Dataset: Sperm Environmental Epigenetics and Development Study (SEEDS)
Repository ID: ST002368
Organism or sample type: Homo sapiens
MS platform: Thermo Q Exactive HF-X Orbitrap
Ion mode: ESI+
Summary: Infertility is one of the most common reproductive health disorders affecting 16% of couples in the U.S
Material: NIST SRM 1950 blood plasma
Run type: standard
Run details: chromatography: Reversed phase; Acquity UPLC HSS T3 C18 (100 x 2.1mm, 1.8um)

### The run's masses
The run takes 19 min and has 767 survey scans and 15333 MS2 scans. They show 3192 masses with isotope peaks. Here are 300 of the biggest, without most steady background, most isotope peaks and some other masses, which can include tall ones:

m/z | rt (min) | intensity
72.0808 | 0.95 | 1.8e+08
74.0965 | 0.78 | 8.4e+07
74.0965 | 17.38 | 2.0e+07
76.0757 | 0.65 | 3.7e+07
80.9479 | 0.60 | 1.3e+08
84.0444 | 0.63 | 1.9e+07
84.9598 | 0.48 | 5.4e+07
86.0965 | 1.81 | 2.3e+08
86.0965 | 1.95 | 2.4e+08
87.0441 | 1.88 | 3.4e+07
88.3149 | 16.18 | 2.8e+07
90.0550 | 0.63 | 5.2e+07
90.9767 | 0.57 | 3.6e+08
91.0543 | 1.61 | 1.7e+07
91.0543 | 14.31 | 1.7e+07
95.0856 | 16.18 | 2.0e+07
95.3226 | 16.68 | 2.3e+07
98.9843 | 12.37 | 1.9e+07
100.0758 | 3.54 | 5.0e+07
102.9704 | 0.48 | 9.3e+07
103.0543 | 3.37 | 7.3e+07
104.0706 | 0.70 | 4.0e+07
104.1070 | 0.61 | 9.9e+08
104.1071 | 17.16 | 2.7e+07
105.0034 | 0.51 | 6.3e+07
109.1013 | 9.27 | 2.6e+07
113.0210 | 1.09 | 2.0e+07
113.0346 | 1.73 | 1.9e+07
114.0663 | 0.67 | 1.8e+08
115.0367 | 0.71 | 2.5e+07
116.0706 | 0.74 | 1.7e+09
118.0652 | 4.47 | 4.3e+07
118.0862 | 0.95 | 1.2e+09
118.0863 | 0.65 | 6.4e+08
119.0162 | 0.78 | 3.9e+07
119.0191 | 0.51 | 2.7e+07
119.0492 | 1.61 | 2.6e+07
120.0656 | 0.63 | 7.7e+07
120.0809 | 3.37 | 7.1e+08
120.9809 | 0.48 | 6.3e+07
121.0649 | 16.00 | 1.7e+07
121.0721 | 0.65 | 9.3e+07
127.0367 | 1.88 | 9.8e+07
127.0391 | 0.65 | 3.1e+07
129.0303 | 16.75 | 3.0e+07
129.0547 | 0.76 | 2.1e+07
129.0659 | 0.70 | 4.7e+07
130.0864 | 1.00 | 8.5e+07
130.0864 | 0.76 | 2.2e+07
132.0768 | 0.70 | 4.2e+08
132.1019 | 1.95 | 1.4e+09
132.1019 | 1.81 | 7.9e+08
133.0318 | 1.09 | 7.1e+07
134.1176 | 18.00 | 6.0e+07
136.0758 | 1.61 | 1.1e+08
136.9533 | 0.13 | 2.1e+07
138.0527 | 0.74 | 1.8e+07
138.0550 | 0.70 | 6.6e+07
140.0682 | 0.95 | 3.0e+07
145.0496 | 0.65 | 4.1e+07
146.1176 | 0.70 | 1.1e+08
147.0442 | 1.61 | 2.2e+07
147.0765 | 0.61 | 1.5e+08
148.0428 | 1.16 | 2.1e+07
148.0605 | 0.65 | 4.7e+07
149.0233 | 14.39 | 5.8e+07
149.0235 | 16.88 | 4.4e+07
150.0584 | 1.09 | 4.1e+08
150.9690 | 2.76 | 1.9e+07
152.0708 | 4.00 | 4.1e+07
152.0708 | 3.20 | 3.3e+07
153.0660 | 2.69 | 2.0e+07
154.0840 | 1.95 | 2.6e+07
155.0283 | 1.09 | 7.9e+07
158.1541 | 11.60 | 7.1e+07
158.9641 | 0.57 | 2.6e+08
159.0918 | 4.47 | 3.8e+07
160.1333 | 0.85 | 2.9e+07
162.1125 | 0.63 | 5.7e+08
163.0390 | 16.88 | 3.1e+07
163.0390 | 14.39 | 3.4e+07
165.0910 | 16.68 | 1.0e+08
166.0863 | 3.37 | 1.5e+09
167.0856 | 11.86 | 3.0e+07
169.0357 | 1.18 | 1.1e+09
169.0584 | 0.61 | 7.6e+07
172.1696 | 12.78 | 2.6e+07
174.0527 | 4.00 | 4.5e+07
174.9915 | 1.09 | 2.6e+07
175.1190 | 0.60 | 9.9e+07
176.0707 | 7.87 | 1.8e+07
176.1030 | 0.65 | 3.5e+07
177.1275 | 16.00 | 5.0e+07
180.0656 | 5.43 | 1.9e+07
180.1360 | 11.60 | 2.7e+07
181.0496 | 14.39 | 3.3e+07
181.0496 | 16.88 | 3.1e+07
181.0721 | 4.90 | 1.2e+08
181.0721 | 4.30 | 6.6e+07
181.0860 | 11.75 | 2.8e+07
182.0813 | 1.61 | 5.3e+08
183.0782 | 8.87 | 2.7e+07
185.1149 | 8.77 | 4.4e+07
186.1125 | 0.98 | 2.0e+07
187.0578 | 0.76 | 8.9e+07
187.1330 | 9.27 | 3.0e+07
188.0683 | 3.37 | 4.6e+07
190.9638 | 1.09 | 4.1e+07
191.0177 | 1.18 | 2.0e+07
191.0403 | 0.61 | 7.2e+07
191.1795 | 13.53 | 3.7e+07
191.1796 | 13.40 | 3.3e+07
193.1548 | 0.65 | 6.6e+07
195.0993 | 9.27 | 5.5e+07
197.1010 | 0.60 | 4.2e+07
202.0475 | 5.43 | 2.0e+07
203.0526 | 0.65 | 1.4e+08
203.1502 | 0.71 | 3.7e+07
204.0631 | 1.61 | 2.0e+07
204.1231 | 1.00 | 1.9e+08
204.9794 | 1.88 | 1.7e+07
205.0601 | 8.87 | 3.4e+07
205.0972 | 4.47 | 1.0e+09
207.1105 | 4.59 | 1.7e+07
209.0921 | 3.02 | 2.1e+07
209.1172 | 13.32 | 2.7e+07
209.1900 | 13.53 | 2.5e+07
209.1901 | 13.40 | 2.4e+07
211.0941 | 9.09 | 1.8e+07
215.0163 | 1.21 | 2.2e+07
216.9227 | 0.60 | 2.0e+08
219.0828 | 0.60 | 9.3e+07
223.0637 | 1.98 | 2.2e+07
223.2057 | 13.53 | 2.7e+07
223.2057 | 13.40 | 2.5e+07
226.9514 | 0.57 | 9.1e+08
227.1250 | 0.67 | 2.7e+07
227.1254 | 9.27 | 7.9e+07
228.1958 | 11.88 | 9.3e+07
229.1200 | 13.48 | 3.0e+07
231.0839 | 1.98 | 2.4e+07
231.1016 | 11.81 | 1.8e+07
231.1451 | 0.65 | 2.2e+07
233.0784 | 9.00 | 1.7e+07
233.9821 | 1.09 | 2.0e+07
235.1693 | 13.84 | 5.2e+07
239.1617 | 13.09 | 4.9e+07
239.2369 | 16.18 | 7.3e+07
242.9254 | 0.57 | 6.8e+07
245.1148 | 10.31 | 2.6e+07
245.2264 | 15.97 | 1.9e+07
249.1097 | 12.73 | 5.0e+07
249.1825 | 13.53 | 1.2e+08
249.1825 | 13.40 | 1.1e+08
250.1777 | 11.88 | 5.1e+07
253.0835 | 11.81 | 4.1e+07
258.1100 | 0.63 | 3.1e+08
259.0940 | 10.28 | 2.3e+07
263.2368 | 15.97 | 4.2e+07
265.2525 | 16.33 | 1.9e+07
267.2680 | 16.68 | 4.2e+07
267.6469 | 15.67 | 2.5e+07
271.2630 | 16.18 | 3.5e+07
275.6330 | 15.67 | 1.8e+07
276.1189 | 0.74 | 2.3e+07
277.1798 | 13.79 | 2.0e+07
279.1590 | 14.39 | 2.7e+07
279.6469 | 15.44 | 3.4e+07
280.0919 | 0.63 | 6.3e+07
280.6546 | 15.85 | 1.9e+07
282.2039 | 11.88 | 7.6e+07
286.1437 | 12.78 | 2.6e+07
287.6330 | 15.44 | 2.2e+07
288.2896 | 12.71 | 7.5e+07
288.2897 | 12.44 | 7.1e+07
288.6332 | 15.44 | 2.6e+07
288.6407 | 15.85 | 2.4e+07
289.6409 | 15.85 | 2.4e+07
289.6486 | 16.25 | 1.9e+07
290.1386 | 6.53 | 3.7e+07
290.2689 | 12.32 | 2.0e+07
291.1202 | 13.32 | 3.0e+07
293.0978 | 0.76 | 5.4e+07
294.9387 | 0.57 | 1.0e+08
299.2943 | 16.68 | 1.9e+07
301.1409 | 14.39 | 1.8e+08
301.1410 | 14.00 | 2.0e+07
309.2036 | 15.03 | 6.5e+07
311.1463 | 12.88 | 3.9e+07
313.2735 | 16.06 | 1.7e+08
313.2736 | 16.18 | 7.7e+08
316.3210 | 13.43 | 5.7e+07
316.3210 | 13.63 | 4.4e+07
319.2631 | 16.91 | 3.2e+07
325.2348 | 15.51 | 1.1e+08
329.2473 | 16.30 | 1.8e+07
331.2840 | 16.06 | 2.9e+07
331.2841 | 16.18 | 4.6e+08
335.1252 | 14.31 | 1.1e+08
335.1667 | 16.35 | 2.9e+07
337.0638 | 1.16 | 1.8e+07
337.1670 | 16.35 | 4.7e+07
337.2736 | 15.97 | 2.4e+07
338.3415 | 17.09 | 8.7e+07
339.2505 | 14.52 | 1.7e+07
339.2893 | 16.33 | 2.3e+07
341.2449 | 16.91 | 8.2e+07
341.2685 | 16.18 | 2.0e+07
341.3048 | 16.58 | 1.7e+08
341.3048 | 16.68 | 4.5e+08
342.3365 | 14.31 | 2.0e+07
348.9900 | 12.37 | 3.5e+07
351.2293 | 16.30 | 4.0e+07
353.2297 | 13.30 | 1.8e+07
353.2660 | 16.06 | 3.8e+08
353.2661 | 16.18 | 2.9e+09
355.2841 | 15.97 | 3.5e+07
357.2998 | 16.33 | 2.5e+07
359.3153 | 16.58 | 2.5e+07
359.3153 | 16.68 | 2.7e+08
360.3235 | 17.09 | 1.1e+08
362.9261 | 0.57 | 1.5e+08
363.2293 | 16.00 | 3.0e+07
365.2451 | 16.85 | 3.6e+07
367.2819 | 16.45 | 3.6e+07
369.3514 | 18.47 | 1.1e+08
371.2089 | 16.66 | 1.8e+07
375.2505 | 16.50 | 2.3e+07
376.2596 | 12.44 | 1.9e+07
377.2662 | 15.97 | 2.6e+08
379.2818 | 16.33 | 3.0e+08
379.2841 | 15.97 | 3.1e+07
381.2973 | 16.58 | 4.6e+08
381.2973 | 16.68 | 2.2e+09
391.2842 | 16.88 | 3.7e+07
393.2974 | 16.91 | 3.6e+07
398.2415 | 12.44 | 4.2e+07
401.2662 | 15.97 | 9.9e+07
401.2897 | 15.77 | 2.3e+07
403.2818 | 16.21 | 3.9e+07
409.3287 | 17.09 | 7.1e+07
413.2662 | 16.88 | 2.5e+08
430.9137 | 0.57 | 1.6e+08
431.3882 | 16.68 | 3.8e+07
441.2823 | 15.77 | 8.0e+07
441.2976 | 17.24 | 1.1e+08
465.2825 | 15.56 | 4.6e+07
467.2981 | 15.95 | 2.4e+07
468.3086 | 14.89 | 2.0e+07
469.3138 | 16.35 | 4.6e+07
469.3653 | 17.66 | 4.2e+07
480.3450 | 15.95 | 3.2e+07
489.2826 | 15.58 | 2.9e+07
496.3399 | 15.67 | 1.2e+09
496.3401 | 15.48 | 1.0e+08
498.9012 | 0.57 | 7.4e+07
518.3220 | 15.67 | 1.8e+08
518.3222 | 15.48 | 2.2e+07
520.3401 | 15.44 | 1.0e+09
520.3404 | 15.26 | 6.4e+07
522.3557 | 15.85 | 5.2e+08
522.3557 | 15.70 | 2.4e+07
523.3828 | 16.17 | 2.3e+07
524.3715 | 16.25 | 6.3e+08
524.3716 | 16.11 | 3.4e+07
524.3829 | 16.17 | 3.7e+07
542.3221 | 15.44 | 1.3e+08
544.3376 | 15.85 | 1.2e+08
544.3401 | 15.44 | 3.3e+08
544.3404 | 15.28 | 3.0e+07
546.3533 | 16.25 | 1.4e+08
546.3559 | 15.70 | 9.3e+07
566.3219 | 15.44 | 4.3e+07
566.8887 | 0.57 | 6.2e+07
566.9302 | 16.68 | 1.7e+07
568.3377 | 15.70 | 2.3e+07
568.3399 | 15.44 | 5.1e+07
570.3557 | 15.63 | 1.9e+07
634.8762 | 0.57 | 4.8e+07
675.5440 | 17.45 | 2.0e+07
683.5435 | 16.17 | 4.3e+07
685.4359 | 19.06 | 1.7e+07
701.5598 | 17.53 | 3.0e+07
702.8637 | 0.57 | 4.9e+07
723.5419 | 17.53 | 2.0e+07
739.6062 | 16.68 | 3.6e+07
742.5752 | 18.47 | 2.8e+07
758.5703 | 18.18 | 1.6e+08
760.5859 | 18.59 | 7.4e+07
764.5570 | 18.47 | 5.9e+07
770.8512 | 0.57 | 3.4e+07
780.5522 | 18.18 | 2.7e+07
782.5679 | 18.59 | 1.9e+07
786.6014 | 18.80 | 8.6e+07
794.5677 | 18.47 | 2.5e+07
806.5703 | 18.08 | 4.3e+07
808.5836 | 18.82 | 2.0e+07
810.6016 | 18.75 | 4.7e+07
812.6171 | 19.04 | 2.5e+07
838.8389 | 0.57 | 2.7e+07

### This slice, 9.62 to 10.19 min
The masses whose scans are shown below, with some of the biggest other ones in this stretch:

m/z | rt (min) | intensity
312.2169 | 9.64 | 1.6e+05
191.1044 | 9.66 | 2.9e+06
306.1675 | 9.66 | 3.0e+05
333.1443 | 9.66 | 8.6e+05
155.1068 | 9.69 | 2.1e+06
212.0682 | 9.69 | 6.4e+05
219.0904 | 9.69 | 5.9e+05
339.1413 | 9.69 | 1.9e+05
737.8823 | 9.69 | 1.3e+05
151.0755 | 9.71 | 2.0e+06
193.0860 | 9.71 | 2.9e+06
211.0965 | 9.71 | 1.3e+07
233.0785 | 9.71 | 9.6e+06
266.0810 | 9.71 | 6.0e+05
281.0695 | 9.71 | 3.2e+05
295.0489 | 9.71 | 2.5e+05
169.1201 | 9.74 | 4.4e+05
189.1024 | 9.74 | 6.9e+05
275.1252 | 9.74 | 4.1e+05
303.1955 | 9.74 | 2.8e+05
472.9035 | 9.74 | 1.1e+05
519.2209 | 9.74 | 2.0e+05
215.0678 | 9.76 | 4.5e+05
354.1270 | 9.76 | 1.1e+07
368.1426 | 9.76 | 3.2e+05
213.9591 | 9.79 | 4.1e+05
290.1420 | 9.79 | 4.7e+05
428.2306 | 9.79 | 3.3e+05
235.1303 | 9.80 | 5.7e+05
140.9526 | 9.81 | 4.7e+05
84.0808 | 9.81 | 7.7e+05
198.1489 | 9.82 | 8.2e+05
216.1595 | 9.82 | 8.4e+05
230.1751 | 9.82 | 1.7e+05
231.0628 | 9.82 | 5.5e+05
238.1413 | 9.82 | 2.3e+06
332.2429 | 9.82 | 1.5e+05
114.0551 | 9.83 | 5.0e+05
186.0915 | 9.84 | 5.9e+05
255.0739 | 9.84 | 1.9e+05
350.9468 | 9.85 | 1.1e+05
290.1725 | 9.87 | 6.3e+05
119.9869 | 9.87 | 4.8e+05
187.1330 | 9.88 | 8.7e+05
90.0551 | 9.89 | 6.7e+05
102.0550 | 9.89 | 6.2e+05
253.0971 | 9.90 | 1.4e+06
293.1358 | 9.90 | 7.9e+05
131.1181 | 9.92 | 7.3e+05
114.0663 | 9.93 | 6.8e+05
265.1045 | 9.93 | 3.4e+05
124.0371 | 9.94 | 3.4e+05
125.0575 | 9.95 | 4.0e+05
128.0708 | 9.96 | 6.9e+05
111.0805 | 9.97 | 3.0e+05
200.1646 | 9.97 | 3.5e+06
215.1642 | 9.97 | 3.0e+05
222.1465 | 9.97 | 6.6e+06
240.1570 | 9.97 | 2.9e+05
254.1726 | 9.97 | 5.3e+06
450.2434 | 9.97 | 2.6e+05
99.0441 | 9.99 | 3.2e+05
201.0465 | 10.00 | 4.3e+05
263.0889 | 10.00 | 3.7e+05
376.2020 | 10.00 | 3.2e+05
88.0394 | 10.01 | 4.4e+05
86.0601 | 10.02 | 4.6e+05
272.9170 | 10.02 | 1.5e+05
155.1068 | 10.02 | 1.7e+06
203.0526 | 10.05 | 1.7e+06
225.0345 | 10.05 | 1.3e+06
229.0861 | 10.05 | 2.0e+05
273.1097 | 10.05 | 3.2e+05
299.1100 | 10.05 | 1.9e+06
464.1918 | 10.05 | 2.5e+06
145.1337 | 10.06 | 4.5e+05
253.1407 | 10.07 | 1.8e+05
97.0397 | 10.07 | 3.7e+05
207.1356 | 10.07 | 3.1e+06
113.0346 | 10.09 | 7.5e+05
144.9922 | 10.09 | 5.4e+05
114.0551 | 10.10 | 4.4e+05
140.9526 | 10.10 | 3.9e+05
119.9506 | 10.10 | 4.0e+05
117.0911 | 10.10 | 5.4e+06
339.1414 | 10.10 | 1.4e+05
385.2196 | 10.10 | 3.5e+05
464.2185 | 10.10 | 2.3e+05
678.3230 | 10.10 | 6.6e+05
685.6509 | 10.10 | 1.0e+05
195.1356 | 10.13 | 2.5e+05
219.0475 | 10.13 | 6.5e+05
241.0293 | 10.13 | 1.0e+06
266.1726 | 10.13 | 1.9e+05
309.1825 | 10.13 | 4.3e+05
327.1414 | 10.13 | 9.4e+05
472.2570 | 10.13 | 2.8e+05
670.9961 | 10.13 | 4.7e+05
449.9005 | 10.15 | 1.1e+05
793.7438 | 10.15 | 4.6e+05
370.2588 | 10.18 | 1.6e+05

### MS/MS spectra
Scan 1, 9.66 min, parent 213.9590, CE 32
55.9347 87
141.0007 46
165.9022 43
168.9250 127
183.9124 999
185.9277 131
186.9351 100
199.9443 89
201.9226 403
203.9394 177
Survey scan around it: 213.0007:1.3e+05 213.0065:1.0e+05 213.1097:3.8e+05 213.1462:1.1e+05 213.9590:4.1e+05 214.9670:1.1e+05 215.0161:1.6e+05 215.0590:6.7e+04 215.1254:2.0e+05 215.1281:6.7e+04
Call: Reads as inorganic or metal-containing ion.

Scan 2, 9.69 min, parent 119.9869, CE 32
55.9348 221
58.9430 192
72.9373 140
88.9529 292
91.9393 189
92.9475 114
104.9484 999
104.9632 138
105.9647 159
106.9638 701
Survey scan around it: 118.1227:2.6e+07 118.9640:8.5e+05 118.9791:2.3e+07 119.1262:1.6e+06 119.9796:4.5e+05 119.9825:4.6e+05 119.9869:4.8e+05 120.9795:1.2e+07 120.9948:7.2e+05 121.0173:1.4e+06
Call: Reads as inorganic or metal-containing ion. The spectrum may be mixed.

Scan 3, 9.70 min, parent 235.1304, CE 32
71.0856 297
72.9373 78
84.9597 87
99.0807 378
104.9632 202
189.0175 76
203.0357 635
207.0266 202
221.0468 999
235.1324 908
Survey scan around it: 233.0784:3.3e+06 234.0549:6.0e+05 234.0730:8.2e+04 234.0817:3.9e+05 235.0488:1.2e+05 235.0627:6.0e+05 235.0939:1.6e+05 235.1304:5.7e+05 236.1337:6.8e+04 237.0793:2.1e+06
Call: By mass alone: 99.0807 C6H11O+, 71.0856 C5H11+. No confident formula. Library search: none. The spectrum may be mixed.

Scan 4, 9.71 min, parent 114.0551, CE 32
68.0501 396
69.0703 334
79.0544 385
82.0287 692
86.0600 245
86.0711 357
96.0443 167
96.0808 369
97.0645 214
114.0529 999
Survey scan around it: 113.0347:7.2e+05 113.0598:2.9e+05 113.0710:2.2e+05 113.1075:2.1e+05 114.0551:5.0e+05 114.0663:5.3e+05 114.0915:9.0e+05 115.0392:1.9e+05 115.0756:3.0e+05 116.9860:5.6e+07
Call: C5H8NO2+; most likely C5H7NO2 as [M+H]+. No structure assigned. The spectrum may be mixed.

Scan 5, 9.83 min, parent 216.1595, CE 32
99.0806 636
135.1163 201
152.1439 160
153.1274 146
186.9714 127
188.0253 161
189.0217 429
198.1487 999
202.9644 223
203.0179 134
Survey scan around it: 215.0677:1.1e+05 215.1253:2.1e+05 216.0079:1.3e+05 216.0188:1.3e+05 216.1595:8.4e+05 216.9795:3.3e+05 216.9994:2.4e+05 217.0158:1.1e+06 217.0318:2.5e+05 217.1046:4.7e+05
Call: C11H22NO3+; most likely C11H21NO3 as [M+H]+. No structure assigned.
Assigned peaks: 99.0806 = C6H11O+; 135.1163 = C10H15+; 152.1439 = C10H18N+; 153.1274 = C10H17O+; 198.1487 = C11H20NO2+

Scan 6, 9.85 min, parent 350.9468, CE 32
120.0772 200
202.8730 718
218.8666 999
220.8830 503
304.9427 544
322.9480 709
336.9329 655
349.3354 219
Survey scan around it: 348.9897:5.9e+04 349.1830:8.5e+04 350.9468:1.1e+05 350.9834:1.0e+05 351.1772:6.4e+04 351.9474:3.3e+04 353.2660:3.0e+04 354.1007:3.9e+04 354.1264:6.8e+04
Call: Reads as inorganic or metal-containing ion. The spectrum may be mixed.

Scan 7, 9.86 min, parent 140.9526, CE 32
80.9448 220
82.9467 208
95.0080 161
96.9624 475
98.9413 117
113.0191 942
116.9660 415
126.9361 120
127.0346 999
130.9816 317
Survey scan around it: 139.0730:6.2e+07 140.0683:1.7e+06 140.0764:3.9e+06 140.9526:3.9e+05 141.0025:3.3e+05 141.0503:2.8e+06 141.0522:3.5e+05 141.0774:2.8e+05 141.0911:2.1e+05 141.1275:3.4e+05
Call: Neutral losses: CO2 to 96.9624. No confident formula. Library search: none. The spectrum may be mixed.

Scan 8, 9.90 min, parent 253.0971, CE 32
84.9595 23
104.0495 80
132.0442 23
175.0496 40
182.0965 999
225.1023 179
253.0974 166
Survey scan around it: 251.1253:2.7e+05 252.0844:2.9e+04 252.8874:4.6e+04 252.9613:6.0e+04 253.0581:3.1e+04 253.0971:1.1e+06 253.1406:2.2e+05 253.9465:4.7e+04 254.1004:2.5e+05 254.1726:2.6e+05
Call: Putatively phenytoin (C15H12N2O2, [M+H]+): O=C1NC(=O)C(c2ccccc2)(c2ccccc2)N1. (Azolidines).
Assigned peaks: 104.0495 = C7H6N+; 132.0442 = C8H6NO+; 175.0496 = C9H7N2O2+ (piece *C1(c2ccccc2)NC(=O)NC1=O); 182.0965 = C13H12N+; 225.1023 = C14H13N2O+; 253.0974 = C15H13N2O2+ precursor

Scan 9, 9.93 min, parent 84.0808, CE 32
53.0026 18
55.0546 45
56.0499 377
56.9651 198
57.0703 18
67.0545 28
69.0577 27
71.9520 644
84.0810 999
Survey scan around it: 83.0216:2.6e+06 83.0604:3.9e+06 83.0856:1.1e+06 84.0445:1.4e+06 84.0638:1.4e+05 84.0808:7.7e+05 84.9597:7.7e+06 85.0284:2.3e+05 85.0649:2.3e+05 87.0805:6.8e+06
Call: Composition C5H10N+; not identified further. The spectrum may be mixed.

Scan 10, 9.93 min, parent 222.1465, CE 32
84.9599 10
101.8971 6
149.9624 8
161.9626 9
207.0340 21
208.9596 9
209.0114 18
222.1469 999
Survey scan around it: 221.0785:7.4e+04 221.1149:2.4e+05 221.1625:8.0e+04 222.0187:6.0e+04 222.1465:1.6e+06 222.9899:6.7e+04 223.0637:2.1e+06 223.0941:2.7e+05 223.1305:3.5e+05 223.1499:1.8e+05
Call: Reads as siloxane background ion. This scan alone may not settle the call.

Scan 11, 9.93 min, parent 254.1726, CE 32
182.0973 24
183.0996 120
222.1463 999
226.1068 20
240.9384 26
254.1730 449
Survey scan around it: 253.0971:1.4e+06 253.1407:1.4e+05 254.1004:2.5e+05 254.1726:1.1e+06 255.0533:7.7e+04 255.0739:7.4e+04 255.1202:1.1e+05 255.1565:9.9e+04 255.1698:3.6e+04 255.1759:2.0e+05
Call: Tentative composition C12H25NNaO3+. This scan alone may not settle the call.
Assigned peaks: 183.0996 = C8H16NaO3+; 222.1463 = C11H21NNaO2+; 254.1730 = C12H25NNaO3+ precursor

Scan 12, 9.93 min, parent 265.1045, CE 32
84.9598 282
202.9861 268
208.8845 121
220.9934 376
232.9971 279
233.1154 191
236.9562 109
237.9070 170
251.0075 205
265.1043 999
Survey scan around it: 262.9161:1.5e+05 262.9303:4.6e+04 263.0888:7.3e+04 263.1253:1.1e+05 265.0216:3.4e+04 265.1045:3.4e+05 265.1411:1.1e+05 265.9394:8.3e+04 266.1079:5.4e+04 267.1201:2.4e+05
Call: Tentative composition C12H18NaO5+. This scan alone may not settle the call. Some main peaks are unassigned, so the spectrum may be mixed.

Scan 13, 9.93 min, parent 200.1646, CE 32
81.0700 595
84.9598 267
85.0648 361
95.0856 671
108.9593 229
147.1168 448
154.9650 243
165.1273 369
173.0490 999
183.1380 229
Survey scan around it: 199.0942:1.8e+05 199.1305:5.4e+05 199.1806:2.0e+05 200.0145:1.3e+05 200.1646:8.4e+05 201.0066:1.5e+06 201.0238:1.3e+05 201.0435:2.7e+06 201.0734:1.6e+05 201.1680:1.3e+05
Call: Composition C11H22NO2+; not identified further. This scan alone may not settle the call.
Assigned peaks: 81.0700 = C6H9+; 85.0648 = C5H9O+; 95.0856 = C7H11+; 147.1168 = C11H15+; 165.1273 = C11H17O+; 183.1380 = C11H19O2+

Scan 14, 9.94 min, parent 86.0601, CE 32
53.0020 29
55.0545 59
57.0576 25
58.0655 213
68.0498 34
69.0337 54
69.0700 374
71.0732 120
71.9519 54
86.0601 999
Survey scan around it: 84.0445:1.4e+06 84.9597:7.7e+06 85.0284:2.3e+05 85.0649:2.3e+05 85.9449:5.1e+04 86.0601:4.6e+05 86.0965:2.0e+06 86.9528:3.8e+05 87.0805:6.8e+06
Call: Composition C4H8NO+; not identified further. Possibly formed in the source. The spectrum may be mixed.

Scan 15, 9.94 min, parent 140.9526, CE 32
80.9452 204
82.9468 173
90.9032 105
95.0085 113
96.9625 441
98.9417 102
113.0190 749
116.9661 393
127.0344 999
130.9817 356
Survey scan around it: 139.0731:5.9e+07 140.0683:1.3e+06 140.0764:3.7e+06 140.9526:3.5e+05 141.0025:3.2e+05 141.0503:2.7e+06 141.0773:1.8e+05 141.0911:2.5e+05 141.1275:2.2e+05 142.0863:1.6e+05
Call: Neutral losses: CO2 to 96.9625. No confident formula. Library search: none. The spectrum may be mixed.

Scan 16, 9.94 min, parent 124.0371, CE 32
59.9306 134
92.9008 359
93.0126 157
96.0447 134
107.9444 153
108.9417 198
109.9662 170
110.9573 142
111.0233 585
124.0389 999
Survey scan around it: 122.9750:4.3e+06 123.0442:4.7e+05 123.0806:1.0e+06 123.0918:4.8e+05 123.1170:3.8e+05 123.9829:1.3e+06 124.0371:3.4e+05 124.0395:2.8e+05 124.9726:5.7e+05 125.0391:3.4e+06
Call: No confident formula. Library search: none. The spectrum may be mixed.

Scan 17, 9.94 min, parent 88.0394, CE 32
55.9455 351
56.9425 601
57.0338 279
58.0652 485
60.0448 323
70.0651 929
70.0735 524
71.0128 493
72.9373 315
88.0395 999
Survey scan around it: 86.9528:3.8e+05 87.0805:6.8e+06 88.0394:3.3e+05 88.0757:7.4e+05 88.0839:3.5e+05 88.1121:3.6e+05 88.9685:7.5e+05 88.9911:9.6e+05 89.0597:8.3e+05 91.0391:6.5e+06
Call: C3H6NO2+; most likely C3H5NO2 as [M+H]+. No structure assigned. The spectrum may be mixed.

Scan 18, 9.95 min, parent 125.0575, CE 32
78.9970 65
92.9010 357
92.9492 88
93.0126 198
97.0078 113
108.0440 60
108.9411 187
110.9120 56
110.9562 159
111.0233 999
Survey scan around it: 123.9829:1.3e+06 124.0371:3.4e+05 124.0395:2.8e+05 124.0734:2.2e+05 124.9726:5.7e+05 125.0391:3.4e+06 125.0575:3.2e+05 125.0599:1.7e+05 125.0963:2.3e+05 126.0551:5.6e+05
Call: No confident formula. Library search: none. The spectrum may be mixed.

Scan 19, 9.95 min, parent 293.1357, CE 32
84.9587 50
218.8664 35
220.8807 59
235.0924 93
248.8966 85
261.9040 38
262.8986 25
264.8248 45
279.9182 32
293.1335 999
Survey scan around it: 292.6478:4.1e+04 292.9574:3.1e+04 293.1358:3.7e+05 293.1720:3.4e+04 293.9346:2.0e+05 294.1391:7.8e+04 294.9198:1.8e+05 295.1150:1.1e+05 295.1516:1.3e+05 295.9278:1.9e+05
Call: Reads as inorganic or metal-containing ion.

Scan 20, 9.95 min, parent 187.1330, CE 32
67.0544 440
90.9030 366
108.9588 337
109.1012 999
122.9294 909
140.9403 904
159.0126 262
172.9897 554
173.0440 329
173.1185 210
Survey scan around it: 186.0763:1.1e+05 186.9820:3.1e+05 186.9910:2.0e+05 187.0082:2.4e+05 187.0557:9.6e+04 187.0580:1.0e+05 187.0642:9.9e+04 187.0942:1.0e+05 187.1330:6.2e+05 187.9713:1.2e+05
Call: Tentative composition C10H19O3+. The call may need more than this one scan. Some main peaks are unassigned, so the spectrum may be mixed. The spectrum may be mixed.

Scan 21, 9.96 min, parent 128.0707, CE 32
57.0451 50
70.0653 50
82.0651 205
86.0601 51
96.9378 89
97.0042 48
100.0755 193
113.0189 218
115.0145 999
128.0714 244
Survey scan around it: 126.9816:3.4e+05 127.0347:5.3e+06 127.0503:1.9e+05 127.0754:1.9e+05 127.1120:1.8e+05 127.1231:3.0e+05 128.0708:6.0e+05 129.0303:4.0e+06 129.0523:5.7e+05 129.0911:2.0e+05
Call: Composition C6H10NO2+; not identified further. This scan alone may not settle the call. Some main peaks are unassigned, so the spectrum may be mixed. The spectrum may be mixed.

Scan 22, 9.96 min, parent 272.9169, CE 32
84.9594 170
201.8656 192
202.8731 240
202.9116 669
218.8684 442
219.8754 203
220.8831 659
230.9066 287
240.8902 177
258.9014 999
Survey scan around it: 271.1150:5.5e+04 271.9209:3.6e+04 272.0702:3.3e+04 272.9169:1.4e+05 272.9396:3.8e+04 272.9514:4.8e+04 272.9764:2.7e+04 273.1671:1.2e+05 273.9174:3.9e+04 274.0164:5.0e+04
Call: Reads as inorganic or metal-containing ion. The spectrum may be mixed.

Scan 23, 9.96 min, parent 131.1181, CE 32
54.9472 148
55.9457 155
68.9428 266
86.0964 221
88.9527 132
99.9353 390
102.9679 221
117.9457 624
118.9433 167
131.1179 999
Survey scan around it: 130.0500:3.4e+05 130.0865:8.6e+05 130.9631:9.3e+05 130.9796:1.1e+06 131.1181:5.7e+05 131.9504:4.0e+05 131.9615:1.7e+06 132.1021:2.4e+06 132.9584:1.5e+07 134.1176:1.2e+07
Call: Reads as inorganic or metal-containing ion. The spectrum may be mixed.

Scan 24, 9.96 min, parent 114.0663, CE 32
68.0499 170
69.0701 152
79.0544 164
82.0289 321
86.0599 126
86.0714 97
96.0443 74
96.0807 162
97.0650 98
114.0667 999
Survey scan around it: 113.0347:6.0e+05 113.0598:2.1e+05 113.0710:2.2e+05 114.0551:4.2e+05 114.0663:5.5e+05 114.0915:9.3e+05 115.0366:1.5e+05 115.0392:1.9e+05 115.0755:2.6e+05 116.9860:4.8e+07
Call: Composition C4H8N3O+; not identified further. The spectrum may be mixed.

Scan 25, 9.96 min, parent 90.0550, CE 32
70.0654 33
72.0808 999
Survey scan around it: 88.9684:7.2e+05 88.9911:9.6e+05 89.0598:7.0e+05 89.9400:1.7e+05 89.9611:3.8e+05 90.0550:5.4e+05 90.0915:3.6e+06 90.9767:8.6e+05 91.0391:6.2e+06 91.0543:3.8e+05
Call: Tentative composition C3H8NO2+. Some main peaks are unassigned, so the spectrum may be mixed. The spectrum may be mixed.

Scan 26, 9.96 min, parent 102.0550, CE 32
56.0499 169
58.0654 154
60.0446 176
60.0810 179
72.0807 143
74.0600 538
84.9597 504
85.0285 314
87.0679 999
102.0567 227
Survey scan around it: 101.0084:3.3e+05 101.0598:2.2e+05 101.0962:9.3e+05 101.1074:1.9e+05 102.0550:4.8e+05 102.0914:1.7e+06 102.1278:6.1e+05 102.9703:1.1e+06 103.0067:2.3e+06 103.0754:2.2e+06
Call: C4H8NO2+; most likely C4H7NO2 as [M+H]+. No structure assigned. The spectrum may be mixed.

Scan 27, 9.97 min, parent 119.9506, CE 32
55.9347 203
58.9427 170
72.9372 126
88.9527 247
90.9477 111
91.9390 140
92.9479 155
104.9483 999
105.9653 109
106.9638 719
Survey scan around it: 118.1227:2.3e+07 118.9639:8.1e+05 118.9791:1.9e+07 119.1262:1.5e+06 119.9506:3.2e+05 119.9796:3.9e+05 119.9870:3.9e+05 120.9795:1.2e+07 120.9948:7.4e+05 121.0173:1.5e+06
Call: Reads as inorganic or metal-containing ion. The spectrum may be mixed.

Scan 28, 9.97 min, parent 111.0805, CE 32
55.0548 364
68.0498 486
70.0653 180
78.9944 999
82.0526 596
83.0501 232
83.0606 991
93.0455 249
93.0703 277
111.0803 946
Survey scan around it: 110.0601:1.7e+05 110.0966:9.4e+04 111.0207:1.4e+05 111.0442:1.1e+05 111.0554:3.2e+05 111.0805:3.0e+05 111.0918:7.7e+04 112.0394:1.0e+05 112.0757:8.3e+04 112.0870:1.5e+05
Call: By mass alone: 93.0703 C7H9+, 83.0606 C4H7N2+, 70.0653 C4H8N+, 68.0498 C4H6N+, 55.0548 C4H7+. No confident formula. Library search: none. The spectrum may be mixed.

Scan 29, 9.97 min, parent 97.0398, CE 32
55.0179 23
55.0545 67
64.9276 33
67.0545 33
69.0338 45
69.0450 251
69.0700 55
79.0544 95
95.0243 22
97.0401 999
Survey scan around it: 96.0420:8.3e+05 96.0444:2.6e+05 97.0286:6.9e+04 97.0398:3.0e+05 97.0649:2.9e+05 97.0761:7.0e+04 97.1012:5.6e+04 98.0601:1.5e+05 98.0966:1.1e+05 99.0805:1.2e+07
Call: C4H5N2O+; most likely C4H4N2O as [M+H]+. No structure assigned. The spectrum may be mixed.

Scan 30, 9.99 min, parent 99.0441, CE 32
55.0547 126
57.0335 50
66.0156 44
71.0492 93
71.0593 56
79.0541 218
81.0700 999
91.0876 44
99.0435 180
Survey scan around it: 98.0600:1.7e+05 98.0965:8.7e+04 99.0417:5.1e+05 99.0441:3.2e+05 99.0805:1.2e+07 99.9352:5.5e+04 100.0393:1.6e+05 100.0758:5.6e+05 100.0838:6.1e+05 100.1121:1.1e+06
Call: Tentative composition C5H7O2+. The call may need more than this one scan. The spectrum may be mixed.

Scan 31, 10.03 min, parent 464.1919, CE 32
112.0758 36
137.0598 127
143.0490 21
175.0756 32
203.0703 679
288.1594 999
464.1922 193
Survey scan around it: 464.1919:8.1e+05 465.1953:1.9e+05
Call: Composition C23H30NO9+; not identified further. Likely class: Organooxygen compounds.
Assigned peaks: 137.0598 = C8H9O2+; 203.0703 = C12H11O3+; 288.1594 = C17H22NO3+; 464.1922 = C23H30NO9+ precursor

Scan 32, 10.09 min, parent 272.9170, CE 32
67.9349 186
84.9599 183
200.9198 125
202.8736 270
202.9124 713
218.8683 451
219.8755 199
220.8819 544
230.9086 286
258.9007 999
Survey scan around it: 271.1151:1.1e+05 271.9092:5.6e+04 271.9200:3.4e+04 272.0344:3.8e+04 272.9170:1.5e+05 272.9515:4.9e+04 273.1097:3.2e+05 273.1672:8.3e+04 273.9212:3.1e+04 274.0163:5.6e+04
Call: Reads as inorganic or metal-containing ion. The spectrum may be mixed.

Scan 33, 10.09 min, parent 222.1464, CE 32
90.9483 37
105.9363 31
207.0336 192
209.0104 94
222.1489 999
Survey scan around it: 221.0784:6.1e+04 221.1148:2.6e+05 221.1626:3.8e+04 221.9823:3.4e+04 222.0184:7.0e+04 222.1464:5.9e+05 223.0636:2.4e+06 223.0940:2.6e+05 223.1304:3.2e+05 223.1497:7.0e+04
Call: Appears at about the same time as scan 11, whose fragments include this mass, so it may be a piece broken off in the ion source. Without that clue: Reads as siloxane background ion.

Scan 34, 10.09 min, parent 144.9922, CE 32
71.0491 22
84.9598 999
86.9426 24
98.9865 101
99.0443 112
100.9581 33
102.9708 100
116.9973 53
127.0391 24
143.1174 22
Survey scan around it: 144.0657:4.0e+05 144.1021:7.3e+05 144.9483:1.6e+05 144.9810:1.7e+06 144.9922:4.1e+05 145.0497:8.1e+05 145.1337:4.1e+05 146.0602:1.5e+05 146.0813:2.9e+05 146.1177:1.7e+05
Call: Reads as inorganic or metal-containing ion. This scan alone may not settle the call. The spectrum may be mixed.

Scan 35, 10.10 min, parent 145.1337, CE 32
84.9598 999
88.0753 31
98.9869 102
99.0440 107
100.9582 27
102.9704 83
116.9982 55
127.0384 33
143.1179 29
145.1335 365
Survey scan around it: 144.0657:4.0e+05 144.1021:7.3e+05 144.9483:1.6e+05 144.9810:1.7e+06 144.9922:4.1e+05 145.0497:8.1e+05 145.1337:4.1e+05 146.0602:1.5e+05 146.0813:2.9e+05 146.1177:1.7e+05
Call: Tentative composition C7H17N2O+. Some main peaks are unassigned, so the spectrum may be mixed. The spectrum may be mixed.

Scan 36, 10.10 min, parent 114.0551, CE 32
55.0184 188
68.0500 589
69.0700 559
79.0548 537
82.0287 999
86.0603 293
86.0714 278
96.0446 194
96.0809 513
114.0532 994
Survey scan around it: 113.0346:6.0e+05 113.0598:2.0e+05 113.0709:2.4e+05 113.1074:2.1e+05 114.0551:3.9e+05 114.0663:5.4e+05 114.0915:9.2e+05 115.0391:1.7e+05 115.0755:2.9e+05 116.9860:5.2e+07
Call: C5H8NO2+; most likely C5H7NO2 as [M+H]+. No structure assigned. The spectrum may be mixed.

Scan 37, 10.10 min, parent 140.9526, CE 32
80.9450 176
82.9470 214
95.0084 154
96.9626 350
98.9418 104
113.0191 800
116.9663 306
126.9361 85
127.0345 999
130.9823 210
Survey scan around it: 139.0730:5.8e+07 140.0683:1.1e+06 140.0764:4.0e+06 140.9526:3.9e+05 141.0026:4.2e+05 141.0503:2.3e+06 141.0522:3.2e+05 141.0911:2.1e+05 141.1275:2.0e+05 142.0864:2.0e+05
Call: Neutral losses: CO2 to 96.9626. No confident formula. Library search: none. The spectrum may be mixed.

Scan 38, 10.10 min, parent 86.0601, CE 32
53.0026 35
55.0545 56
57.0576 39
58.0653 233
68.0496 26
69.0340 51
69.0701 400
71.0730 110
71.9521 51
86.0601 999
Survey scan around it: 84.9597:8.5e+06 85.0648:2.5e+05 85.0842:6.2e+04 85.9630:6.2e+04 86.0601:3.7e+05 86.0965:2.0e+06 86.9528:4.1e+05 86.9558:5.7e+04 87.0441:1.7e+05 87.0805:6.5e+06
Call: C4H8NO+; most likely C4H7NO as [M+H]+. No structure assigned. The spectrum may be mixed.

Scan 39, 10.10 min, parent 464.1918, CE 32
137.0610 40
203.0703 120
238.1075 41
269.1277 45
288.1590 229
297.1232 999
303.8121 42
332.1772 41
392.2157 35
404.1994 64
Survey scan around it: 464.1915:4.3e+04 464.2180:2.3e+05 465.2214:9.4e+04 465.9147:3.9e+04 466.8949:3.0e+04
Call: Composition C23H30NO9+; not identified further. This scan alone may not settle the call. The spectrum may be mixed.

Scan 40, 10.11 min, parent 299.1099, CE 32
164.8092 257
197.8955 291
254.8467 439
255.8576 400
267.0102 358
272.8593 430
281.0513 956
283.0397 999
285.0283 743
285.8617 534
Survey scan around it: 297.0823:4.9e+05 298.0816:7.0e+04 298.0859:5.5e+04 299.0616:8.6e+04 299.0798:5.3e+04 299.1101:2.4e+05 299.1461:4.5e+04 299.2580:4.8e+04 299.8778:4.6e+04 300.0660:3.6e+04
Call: Composition C12H20NaO7+; not identified further. This scan alone may not settle the call.

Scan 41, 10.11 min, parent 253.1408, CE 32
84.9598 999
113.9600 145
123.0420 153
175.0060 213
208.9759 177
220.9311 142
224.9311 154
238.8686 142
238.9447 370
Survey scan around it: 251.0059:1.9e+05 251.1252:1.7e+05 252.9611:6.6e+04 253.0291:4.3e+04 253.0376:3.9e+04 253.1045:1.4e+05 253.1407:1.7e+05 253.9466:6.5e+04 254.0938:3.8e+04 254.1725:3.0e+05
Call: Reads as inorganic or metal-containing ion. The spectrum may be mixed.

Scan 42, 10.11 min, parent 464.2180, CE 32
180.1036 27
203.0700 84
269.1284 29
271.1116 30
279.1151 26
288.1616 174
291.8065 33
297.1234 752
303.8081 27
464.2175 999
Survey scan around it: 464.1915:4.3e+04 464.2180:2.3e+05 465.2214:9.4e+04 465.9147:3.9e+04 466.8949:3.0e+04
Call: C26H30N3O5+; most likely C26H29N3O5 as [M+H]+. No structure assigned. Likely class: Tetrapyrroles and derivatives.
Assigned peaks: 203.0700 = C12H11O3+; 288.1616 = C20H20N2+•; 297.1234 = C17H17N2O3+; 464.2175 = C26H30N3O5+ precursor

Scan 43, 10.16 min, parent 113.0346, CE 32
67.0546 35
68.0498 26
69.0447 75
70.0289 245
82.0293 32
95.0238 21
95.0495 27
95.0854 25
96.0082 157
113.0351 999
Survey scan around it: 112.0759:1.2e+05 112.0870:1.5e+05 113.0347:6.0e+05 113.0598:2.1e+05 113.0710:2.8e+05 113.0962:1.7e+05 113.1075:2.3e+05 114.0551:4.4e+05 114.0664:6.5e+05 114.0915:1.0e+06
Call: C4H5N2O2+; most likely C4H4N2O2 as [M+H]+. No structure assigned. Likely class: Diazines.
Candidates for C4H4N2O2 [M+H]+, with the chance of each: Uracil, O=c1cc[nH]c(=O)[nH]1, p=0.48; not listed, p=0.52
Assigned peaks: 69.0447 = C3H5N2+; 70.0289 = C3H4NO+; 95.0238 = C4H3N2O+; 96.0082 = C4H2NO2+; 113.0351 = C4H5N2O2+ precursor

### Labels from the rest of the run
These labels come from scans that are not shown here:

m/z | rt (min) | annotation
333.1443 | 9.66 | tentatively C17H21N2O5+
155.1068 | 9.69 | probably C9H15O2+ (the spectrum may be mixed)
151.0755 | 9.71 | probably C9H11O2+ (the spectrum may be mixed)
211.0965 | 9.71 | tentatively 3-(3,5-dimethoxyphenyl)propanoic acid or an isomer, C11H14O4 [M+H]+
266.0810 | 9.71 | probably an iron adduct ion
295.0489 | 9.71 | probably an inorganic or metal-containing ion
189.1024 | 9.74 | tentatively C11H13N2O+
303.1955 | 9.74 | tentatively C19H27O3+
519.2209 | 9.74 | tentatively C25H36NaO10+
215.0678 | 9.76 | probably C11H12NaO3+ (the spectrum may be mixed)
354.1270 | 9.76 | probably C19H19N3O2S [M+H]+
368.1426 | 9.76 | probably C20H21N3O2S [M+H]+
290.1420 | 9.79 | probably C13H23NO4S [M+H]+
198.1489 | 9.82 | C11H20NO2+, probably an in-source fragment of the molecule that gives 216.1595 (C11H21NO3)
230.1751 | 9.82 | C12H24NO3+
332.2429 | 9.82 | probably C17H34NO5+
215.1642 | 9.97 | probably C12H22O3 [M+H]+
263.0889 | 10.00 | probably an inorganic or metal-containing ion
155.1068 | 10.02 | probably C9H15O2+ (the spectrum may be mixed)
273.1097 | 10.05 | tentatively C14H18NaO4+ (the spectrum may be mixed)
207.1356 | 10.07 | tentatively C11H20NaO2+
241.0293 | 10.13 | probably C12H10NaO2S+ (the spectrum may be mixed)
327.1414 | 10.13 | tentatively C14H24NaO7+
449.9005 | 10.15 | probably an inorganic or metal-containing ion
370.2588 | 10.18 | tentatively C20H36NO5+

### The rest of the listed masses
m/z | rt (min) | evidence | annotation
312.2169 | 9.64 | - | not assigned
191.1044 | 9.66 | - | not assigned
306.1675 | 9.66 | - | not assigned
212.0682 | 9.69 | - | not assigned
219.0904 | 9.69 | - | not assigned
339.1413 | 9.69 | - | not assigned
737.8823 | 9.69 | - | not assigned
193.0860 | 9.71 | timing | probably [M+H-H2O]+ of the molecule that gives 211.0965 (tentatively 3-(3,5-dimethoxyphenyl)propanoic acid or an isomer)
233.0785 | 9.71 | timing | probably [M+Na]+ of the molecule that gives 211.0965 (tentatively 3-(3,5-dimethoxyphenyl)propanoic acid or an isomer)
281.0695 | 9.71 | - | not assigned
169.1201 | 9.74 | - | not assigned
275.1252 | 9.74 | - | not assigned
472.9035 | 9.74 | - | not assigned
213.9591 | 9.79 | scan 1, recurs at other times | probably an inorganic or metal-containing ion (perhaps background, or a peak's tail)
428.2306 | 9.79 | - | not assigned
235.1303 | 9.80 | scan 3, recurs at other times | not assigned (perhaps background, or a peak's tail)
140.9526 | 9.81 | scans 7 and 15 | not assigned
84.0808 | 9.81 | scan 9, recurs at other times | probably C5H10N+ (the spectrum may be mixed) (perhaps background, or a peak's tail)
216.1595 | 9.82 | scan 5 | probably C11H21NO3 [M+H]+
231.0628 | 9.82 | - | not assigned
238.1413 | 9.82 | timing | probably [M+Na]+ of the molecule that gives 216.1595 (C11H21NO3)
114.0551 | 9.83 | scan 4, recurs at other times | probably C5H7NO2 [M+H]+ (the spectrum may be mixed) (perhaps background, or a peak's tail)
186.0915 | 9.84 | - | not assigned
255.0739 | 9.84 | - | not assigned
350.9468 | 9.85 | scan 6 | probably an inorganic or metal-containing ion
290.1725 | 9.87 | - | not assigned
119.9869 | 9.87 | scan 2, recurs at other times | probably an inorganic or metal-containing ion (perhaps background, or a peak's tail)
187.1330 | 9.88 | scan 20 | tentatively C10H19O3+ (the spectrum may be mixed)
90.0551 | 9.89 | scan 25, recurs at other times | tentatively C3H8NO2+ (the spectrum may be mixed) (perhaps background, or a peak's tail)
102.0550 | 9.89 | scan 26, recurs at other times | probably C4H7NO2 [M+H]+ (the spectrum may be mixed) (perhaps background, or a peak's tail)
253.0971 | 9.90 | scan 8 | putatively phenytoin, C15H12N2O2 [M+H]+
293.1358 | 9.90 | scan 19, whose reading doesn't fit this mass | not assigned
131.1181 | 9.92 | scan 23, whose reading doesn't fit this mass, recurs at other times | not assigned (perhaps background, or a peak's tail)
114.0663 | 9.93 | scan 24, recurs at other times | probably C4H8N3O+ (the spectrum may be mixed) (perhaps background, or a peak's tail)
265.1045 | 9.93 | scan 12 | tentatively C12H18NaO5+ (the spectrum may be mixed)
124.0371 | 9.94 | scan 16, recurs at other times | not assigned (perhaps background, or a peak's tail)
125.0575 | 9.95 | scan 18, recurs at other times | not assigned (perhaps background, or a peak's tail)
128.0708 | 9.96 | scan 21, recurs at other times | probably C6H10NO2+ (the spectrum may be mixed) (perhaps background, or a peak's tail)
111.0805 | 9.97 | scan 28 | not assigned
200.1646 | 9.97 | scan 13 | probably C11H22NO2+
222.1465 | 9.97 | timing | probably an in-source fragment of the molecule that gives 254.1726 (tentatively C12H25NNaO3+)
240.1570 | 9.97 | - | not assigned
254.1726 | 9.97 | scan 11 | tentatively C12H25NNaO3+
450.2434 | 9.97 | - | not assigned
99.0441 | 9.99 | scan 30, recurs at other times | tentatively C5H7O2+ (the spectrum may be mixed) (perhaps background, or a peak's tail)
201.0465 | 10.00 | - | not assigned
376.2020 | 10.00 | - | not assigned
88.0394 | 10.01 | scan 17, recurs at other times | probably C3H5NO2 [M+H]+ (the spectrum may be mixed) (perhaps background, or a peak's tail)
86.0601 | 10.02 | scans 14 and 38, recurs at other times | probably C4H7NO [M+H]+ (the spectrum may be mixed) (perhaps background, or a peak's tail)
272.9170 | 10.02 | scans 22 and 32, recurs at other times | probably an inorganic or metal-containing ion (perhaps background, or a peak's tail)
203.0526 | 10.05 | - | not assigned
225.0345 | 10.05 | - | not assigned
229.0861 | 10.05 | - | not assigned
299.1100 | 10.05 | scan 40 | probably C12H20NaO7+
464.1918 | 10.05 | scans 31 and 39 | C23H30NO9+
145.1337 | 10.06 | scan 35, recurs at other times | tentatively C7H17N2O+ (the spectrum may be mixed) (perhaps background, or a peak's tail)
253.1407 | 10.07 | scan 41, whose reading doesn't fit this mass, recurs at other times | not assigned (perhaps background, or a peak's tail)
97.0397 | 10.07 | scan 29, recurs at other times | probably C4H4N2O [M+H]+ (the spectrum may be mixed) (perhaps background, or a peak's tail)
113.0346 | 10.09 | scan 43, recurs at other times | probably C4H4N2O2 [M+H]+ (perhaps background, or a peak's tail)
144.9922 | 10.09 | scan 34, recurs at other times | probably an inorganic or metal-containing ion (perhaps background, or a peak's tail)
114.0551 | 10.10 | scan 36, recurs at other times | probably C5H7NO2 [M+H]+ (the spectrum may be mixed) (perhaps background, or a peak's tail)
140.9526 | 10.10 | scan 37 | not assigned
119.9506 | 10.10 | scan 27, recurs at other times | probably an inorganic or metal-containing ion (perhaps background, or a peak's tail)
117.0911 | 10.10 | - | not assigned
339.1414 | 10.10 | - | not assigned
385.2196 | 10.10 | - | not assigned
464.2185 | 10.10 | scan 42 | probably C26H29N3O5 [M+H]+
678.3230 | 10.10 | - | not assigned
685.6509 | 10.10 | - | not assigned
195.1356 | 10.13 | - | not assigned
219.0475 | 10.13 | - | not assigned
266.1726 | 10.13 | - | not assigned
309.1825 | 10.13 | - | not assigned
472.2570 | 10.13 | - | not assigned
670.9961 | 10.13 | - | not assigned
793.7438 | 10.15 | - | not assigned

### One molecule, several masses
- At 9.71 min, 3 masses probably come from one molecule, tentatively 3-(3,5-dimethoxyphenyl)propanoic acid or an isomer (C11H14O4): 211.0965 [M+H]+, 233.0785 [M+Na]+ and 193.0860 [M+H-H2O]+.
- At 9.82 min, 3 masses probably come from one molecule, C11H21NO3: 216.1595 [M+H]+, 238.1413 [M+Na]+ and 198.1489 fragment.